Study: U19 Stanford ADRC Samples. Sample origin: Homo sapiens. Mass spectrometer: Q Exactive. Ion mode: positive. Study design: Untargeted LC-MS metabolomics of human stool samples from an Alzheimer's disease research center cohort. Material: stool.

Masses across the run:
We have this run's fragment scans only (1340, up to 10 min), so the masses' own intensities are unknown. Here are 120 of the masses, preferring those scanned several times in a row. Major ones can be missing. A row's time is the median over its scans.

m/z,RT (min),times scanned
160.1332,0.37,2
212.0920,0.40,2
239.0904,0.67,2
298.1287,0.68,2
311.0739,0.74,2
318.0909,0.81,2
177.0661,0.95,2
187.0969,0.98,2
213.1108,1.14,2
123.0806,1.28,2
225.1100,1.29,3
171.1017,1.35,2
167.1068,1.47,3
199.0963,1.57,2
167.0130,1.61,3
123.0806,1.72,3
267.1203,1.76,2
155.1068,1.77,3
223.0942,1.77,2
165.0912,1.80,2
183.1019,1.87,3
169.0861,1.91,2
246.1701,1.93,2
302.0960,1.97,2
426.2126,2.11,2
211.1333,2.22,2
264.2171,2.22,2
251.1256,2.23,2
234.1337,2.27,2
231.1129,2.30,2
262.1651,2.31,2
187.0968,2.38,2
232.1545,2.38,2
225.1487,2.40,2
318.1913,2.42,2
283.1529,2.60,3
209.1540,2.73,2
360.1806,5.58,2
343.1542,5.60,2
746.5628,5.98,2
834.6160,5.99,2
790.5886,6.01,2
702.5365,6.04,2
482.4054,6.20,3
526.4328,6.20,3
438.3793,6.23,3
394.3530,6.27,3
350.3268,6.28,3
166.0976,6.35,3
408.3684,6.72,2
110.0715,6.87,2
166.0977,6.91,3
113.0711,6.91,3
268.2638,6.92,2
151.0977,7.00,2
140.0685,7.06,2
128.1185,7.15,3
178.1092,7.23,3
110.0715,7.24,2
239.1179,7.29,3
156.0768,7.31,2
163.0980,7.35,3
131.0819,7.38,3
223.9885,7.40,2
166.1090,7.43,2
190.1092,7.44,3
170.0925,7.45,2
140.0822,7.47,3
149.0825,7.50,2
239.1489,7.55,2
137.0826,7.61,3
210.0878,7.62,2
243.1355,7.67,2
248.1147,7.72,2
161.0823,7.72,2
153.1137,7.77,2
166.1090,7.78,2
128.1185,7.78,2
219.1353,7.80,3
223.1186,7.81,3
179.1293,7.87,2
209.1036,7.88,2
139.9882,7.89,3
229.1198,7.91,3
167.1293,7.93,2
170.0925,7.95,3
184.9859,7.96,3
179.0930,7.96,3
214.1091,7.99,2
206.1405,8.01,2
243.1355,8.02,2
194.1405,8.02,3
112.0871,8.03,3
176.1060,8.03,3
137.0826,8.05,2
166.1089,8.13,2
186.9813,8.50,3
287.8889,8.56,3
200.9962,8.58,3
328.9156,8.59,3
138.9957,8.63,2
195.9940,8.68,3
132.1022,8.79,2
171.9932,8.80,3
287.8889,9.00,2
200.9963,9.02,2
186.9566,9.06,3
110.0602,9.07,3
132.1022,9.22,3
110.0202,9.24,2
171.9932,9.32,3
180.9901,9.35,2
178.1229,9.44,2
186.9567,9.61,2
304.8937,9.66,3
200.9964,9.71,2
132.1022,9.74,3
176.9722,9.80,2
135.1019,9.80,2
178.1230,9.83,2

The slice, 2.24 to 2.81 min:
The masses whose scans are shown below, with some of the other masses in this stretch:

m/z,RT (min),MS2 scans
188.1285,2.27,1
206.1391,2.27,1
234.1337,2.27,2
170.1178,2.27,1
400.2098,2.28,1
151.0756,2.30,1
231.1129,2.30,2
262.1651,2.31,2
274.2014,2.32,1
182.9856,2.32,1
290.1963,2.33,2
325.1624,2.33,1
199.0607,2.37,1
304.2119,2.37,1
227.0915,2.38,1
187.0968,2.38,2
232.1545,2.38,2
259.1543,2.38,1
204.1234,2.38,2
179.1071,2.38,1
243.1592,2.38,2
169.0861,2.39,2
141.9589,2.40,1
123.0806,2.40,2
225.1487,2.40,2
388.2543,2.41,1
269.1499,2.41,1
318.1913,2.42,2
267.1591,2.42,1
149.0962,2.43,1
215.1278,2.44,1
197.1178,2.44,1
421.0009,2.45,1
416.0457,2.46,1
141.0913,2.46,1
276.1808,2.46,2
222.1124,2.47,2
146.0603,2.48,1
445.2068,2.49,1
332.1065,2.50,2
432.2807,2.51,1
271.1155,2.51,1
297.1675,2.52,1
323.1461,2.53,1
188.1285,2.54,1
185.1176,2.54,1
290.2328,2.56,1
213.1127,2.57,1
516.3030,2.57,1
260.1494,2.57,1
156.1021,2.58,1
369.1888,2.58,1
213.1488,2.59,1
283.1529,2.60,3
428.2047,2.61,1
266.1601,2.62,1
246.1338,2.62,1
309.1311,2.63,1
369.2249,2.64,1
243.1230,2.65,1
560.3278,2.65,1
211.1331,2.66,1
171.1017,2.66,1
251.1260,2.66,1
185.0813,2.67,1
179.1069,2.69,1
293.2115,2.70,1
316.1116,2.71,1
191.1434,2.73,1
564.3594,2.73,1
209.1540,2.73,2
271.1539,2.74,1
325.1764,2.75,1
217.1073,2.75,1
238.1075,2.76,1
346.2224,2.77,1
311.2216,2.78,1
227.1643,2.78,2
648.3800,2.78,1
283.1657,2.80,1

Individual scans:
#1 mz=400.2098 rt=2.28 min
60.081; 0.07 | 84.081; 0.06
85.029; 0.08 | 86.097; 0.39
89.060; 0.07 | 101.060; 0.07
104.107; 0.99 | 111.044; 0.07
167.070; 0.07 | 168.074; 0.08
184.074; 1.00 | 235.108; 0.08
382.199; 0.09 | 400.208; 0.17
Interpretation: Likely formula C16H34NO8P ([M+H]+, ion C16H35NO8P+).

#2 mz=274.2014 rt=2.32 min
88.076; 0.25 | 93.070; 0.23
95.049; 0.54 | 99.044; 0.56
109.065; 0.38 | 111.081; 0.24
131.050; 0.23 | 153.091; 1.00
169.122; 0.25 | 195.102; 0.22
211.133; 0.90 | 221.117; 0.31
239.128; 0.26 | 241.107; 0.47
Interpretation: Tentative composition C14H28NO4+.

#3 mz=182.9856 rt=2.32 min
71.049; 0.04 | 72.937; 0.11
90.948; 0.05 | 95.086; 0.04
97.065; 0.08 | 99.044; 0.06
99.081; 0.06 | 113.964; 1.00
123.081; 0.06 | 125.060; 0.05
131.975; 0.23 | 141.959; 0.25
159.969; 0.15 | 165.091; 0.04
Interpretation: Reads as inorganic or metal-containing ion.

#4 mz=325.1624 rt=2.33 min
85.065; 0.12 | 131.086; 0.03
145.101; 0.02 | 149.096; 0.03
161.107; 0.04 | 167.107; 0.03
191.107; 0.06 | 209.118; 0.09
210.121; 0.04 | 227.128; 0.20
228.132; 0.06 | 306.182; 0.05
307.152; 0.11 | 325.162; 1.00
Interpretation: Mass differences fit H2O to 307.152. Likely formula C15H26O6 ([M+Na]+, ion C15H26NaO6+). A better scan would help confirm this.

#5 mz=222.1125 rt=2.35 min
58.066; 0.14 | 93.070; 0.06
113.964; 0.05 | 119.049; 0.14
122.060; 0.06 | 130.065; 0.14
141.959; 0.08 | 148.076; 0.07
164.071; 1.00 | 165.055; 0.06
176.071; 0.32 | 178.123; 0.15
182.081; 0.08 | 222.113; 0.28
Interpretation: Mass differences fit CO2 to 178.123, C2H6O to 176.071. Likely formula C12H15NO3 ([M+H]+, ion C12H16NO3+).

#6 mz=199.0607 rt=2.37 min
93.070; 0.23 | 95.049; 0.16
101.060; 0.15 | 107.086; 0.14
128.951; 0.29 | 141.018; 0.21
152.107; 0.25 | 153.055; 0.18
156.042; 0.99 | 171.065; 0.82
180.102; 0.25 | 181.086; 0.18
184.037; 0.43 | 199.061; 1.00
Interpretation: Mass differences fit CO to 171.065, CH2O2 to 153.055. Tentative composition C9H11O5+.

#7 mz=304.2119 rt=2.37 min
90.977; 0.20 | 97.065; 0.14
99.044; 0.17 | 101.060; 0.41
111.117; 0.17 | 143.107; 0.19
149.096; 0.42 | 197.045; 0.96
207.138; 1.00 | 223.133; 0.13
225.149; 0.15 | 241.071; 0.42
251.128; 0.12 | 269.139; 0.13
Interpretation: Likely formula C15H26O5 ([M+NH4]+, ion C15H30NO5+). A better scan would help confirm this.

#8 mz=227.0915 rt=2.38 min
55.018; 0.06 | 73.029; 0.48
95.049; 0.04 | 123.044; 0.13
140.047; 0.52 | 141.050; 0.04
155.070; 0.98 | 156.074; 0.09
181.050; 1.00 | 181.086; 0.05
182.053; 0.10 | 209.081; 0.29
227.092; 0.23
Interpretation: Mass differences fit H2O to 209.081, C2H6O to 181.050. [M+H]+ of C11H14O5, probably COc1cc(C(=O)CCO)cc(OC)c1O.
Candidates for C11H14O5 [M+H]+, with the chance of each:
COc1cc(C(=O)CCO)cc(OC)c1O: 73%
other: 27%

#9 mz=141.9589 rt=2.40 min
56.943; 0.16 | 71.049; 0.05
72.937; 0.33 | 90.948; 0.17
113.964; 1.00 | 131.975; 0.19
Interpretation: Reads as inorganic or metal-containing ion.

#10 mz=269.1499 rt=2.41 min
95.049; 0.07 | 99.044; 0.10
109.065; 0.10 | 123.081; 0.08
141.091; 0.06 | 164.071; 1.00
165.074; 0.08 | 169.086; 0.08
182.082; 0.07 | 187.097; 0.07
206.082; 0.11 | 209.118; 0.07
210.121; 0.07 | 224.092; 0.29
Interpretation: Mass differences fit C2H7N to 224.092. Likely formula C13H17NO4 ([M+NH4]+, ion C13H21N2O4+). A better scan would help confirm this.

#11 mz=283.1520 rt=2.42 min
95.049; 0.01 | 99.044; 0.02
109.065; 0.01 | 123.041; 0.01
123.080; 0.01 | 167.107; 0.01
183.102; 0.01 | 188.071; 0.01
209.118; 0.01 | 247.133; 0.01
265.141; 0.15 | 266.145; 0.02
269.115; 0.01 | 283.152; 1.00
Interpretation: Mass differences fit H2O to 265.141. Likely formula C13H24O5 ([M+Na]+, ion C13H24NaO5+).

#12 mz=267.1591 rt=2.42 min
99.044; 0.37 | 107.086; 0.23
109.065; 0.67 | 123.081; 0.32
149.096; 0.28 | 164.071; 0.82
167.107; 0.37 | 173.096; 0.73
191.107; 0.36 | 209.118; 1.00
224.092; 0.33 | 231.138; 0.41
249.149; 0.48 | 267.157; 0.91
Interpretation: Mass differences fit H2O to 249.149, 2 H2O to 231.138. Likely formula C15H22O4 ([M+H]+, ion C15H23O4+).
Candidates, with the chance of each:
Dihydroartemisinin, CC1CCC2C(C)C(O)OC3OC4(C)CCC1C32OO4 as [M+H-H2O]+: 16%
Xanthoxic acid, CC(C=CC12OC1(C)CC(O)CC2(C)C)=CC(=O)O as [M+H]+: 3%
C#CC=CCC1OC2CC1OC(CC)C(O)CC2O as [M+H]+: 3%
other: 78%

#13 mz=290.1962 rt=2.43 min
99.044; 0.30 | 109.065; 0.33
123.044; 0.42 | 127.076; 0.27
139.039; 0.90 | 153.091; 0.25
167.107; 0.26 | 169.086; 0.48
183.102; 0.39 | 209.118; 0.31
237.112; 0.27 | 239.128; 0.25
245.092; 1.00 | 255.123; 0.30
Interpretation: Likely formula C14H27NO5 ([M+H]+, ion C14H28NO5+). A better scan would help confirm this.

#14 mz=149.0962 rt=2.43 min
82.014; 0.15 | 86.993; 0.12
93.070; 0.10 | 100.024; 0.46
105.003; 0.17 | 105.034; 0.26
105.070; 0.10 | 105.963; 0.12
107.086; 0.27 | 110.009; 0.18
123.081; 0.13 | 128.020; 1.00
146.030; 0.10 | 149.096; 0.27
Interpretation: Mass differences fit C2H2O to 107.086. Tentative composition C10H13O+. Much of the strong signal is not assigned to this ion.

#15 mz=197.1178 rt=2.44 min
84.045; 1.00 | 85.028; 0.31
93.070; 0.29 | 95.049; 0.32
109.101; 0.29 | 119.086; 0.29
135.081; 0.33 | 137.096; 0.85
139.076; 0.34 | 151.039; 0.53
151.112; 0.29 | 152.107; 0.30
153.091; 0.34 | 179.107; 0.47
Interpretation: Mass differences fit H2O to 179.107, CH2O2 to 151.112, C2H4O2 to 137.096. Composition C11H17O3+; not identified further.

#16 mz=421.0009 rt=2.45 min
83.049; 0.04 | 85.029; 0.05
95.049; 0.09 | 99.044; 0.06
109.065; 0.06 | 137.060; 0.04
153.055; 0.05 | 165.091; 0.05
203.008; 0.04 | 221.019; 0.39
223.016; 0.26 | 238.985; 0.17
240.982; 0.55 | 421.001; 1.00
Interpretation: Small ions: 153.055 C8H9O3+, 109.065 C7H9O+, 99.044 C5H7O2+, 95.049 C6H7O+, 85.029 C4H5O2+.

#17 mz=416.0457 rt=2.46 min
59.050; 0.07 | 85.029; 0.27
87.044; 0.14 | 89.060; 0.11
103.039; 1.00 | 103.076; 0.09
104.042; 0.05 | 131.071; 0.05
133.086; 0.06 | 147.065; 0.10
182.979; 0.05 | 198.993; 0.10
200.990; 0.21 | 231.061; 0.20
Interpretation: Small ions: 147.065 C6H11O4+, 103.039 C4H7O3+, 89.060 C4H9O2+, 87.044 C4H7O2+, 85.029 C4H5O2+.

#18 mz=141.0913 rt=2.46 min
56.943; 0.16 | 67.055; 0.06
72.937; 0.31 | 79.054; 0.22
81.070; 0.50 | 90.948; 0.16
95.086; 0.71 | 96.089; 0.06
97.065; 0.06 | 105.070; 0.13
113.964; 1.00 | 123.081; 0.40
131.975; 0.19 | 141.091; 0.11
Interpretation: Mass differences fit H2O to 123.081, 2 H2O to 105.070, CH2O2 to 95.086, C2H4O2 to 81.070. Composition C8H13O2+; not identified further.

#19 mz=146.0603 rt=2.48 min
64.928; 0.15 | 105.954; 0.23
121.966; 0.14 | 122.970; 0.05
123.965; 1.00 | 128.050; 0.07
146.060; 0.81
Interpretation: Tentative composition C9H8NO+. Much of the strong signal is not assigned to this ion.

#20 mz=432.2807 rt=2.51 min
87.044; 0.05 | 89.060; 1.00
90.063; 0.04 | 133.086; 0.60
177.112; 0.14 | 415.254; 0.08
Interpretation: [M+NH4]+ of C18H38O10, probably Nonaethylene glycol, OCCOCCOCCOCCOCCOCCOCCOCCOCCO. Class: Organooxygen compounds.
Candidates for C18H38O10 [M+NH4]+, with the chance of each:
Nonaethylene glycol, OCCOCCOCCOCCOCCOCCOCCOCCOCCO: 88%
other: 12%

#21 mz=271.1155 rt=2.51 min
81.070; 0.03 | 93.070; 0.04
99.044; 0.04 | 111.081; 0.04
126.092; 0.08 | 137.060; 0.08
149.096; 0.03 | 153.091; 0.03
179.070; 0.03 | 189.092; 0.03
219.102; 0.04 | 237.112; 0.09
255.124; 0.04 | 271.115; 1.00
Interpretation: Small ions: 126.092 C7H12NO+, 111.081 C7H11O+, 99.044 C5H7O2+, 93.070 C7H9+, 81.070 C6H9+.

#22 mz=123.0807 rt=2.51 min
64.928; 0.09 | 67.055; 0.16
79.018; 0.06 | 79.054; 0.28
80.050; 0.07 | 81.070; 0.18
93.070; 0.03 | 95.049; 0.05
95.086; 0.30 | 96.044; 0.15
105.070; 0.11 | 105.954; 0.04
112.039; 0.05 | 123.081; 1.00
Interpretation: Mass differences fit H2O to 105.070, CO to 95.086, C2H4 to 95.049, C2H2O to 81.070. Likely formula C8H10O ([M+H]+, ion C8H11O+).

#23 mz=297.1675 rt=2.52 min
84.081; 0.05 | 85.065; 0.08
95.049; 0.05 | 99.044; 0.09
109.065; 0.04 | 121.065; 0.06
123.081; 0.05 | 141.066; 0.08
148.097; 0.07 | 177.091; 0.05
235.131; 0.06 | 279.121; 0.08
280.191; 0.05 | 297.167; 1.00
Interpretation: Small ions: 148.097 C6H14NO3+, 99.044 C5H7O2+, 95.049 C6H7O+, 85.065 C5H9O+, 84.081 C5H10N+.

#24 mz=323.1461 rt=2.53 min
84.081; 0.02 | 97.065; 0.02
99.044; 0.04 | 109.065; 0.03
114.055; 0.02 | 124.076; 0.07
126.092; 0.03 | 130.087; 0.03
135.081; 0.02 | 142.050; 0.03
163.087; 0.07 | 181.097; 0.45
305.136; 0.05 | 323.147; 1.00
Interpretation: Mass differences fit H2O to 305.136. Composition C15H24NaO6+; not identified further. Another ion of the same compound would help confirm this.

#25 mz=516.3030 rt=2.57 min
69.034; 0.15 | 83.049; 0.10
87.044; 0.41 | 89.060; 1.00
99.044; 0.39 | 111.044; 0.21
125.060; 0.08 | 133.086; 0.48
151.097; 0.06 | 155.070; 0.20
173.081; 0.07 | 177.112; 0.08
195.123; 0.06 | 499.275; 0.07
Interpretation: Tentative composition C22H46NO12+.
Candidates for C22H42O12 [M+NH4]+, with the chance of each:
OCCOCCOCCOCCOC1COC2C(OCCOCCOCCOCCO)COC12: 28%
O=C(CCCCC(=O)OCCOCCOCCOCCO)OCCOCCOCCOCCO: 6%
OCCOCCOCCOCCOCCOC1COC2C(OCCOCCOCCO)COC12 (in silico): 3%
other: 63%

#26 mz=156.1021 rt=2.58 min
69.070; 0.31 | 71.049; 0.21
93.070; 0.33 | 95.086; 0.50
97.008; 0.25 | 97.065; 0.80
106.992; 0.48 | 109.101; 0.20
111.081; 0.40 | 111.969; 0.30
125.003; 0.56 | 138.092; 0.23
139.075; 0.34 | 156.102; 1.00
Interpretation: Mass differences fit NH3 to 139.075, H2O to 138.092, CH3NO to 111.081. Likely formula C8H13NO2 ([M+H]+, ion C8H14NO2+).

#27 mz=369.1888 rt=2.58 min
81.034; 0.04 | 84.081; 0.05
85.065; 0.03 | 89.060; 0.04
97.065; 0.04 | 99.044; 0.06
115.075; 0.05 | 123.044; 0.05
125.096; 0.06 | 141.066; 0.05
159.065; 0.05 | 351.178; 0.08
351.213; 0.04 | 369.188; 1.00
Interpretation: Mass differences fit H2O to 351.178. Small ions: 141.066 C6H9N2O2+, 125.096 C8H13O+, 123.044 C7H7O2+, 115.075 C6H11O2+, 99.044 C5H7O2+. Candidate ion formulas, none certain: C15H25N6O5+ 0.28.

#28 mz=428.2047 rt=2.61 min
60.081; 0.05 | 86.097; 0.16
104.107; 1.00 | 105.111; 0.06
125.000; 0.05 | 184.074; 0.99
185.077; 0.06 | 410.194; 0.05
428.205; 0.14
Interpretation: Probably LPC 9:1;O2, C17H34NO9P, as [M+H]+.

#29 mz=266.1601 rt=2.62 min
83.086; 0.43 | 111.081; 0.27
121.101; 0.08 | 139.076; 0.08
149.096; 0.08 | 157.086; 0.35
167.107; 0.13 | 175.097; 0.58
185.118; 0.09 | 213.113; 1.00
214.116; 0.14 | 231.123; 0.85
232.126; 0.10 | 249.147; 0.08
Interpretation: Mass differences fit H2O + NH3 to 231.123, C3H9NO2 to 175.097. A weak lead: MG 8:1;O2, C11H20O6, [M+NH4]+.

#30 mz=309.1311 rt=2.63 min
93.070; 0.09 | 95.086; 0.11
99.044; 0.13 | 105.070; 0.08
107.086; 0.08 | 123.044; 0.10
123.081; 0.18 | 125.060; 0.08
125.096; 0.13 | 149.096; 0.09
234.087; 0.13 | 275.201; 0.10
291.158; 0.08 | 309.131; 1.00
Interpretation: Likely formula C14H22O6 ([M+Na]+, ion C14H22NaO6+). Class: Benzene and substituted derivatives. A better scan would help confirm this.
Candidates for C14H22O6 [M+Na]+, with the chance of each:
COc1cc(CCCO)cc(OC)c1OC(CO)CO: 31%
other: 69%

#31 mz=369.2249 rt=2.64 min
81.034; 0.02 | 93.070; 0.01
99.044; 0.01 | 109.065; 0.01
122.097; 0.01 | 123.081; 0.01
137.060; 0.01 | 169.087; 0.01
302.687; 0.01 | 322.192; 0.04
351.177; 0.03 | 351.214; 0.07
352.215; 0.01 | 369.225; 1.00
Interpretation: Mass differences fit H2O to 351.214. Tentative composition C18H34NaO6+.
Candidates for C18H34O6 [M+Na]+, with the chance of each:
Sorbitan monolaurate, CCCCCCCCCCCC(=O)OCC(O)C1OCC(O)C1O: 32%
other: 68%

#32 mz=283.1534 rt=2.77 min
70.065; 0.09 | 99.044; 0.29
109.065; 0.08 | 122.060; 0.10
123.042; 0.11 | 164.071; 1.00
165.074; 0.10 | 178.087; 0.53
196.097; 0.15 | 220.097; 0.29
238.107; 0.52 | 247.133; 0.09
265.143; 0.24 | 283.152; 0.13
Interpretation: Mass differences fit H2O to 265.143. Small ions: 122.060 C7H8NO+, 109.065 C7H9O+, 99.044 C5H7O2+, 70.065 C4H8N+.

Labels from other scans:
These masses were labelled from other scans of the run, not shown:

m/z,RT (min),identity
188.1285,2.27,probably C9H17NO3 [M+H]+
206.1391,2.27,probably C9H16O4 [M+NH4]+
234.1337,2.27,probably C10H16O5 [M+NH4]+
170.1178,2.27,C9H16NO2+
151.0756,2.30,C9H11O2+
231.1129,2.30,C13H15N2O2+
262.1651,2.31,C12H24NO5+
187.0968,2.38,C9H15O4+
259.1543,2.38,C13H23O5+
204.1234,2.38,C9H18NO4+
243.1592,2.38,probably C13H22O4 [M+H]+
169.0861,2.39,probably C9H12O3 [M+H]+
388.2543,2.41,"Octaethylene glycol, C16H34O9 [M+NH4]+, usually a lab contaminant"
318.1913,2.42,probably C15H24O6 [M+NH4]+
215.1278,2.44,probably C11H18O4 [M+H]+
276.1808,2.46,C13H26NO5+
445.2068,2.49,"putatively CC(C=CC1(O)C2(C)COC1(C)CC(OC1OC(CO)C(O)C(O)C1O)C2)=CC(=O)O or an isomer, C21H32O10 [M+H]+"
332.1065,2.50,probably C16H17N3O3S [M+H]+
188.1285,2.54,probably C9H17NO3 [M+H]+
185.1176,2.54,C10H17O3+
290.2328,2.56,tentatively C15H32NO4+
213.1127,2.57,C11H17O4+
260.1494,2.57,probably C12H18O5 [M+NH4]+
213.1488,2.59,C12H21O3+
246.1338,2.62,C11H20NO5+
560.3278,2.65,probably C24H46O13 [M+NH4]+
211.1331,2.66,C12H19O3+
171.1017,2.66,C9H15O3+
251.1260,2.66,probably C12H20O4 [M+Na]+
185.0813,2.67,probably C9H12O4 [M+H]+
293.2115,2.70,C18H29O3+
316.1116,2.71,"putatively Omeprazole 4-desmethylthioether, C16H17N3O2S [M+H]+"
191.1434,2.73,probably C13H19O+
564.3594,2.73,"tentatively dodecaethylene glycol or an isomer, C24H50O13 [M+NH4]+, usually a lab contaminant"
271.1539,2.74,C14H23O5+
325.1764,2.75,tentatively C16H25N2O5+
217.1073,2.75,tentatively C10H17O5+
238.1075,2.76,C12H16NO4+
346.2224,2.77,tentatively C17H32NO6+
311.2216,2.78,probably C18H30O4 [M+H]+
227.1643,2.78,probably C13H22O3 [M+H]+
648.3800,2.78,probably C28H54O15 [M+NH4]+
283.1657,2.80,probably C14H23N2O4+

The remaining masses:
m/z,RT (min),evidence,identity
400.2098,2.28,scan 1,probably C16H34NO8P [M+H]+
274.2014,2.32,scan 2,tentatively C14H28NO4+
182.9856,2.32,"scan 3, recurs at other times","probably an inorganic or metal-containing ion (perhaps background, or a peak's tail)"
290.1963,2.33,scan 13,probably C14H27NO5 [M+H]+
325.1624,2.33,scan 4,probably C15H26O6 [M+Na]+
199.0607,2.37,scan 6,tentatively C9H11O5+
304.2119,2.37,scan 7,probably C15H26O5 [M+NH4]+
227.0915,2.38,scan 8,"likely COc1cc(C(=O)CCO)cc(OC)c1O, C11H14O5 [M+H]+"
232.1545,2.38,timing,probably [M+NH4]+ of the molecule that gives 215.1278 (C11H18O4)
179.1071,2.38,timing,probably [M+H-2H2O]+ of the molecule that gives 215.1278 (C11H18O4)
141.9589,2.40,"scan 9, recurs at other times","probably an inorganic or metal-containing ion (perhaps background, or a peak's tail)"
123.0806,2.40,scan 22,probably C8H10O [M+H]+
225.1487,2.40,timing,probably [M+H-H2O]+ of the molecule that gives 243.1592 (C13H22O4)
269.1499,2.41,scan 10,probably C13H17NO4 [M+NH4]+
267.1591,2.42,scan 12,probably C15H22O4 [M+H]+
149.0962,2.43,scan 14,tentatively C10H13O+ (the spectrum may be mixed)
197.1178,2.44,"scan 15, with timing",probably [M+H-H2O]+ of the molecule that gives 215.1278 (C11H18O4)
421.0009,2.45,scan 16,unlabelled
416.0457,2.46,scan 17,unlabelled
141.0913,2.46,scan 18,C8H13O2+
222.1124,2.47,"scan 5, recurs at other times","probably C12H15NO3 [M+H]+ (perhaps background, or a peak's tail)"
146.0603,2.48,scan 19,tentatively C9H8NO+ (the spectrum may be mixed)
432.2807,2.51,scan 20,"likely Nonaethylene glycol, C18H38O10 [M+NH4]+, usually a lab contaminant"
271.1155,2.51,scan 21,unlabelled
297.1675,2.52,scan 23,unlabelled
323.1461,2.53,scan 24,probably C15H24NaO6+
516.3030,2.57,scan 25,tentatively C22H46NO12+
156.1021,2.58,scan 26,probably C8H13NO2 [M+H]+
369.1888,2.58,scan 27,unlabelled
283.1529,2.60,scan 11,probably C13H24O5 [M+Na]+
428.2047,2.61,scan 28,"likely LPC 9:1;O2, C17H34NO9P [M+H]+"
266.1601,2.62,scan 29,"tentatively MG 8:1;O2, C11H20O6 [M+NH4]+"
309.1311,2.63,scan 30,probably C14H22O6 [M+Na]+
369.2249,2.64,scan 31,tentatively C18H34NaO6+
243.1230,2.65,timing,probably [M+H]+ of the molecule that gives 260.1494 (C12H18O5)
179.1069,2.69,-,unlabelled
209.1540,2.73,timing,probably [M+H-H2O]+ of the molecule that gives 227.1643 (C13H22O3)

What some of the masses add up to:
- At 2.38 min, 2 masses probably come from one molecule, C13H22O4: 243.1592 [M+H]+ and 225.1487 [M+H-H2O]+.
- At 2.44 min, 4 masses probably come from one molecule, C11H18O4: 215.1278 [M+H]+, 232.1545 [M+NH4]+, 197.1178 [M+H-H2O]+ and 179.1071 [M+H-2H2O]+.
- At 2.57 min, 2 masses probably come from one molecule, C12H18O5: 260.1494 [M+NH4]+ and 243.1230 [M+H]+.
- At 2.78 min, 2 masses probably come from one molecule, C13H22O3: 227.1643 [M+H]+ and 209.1540 [M+H-H2O]+.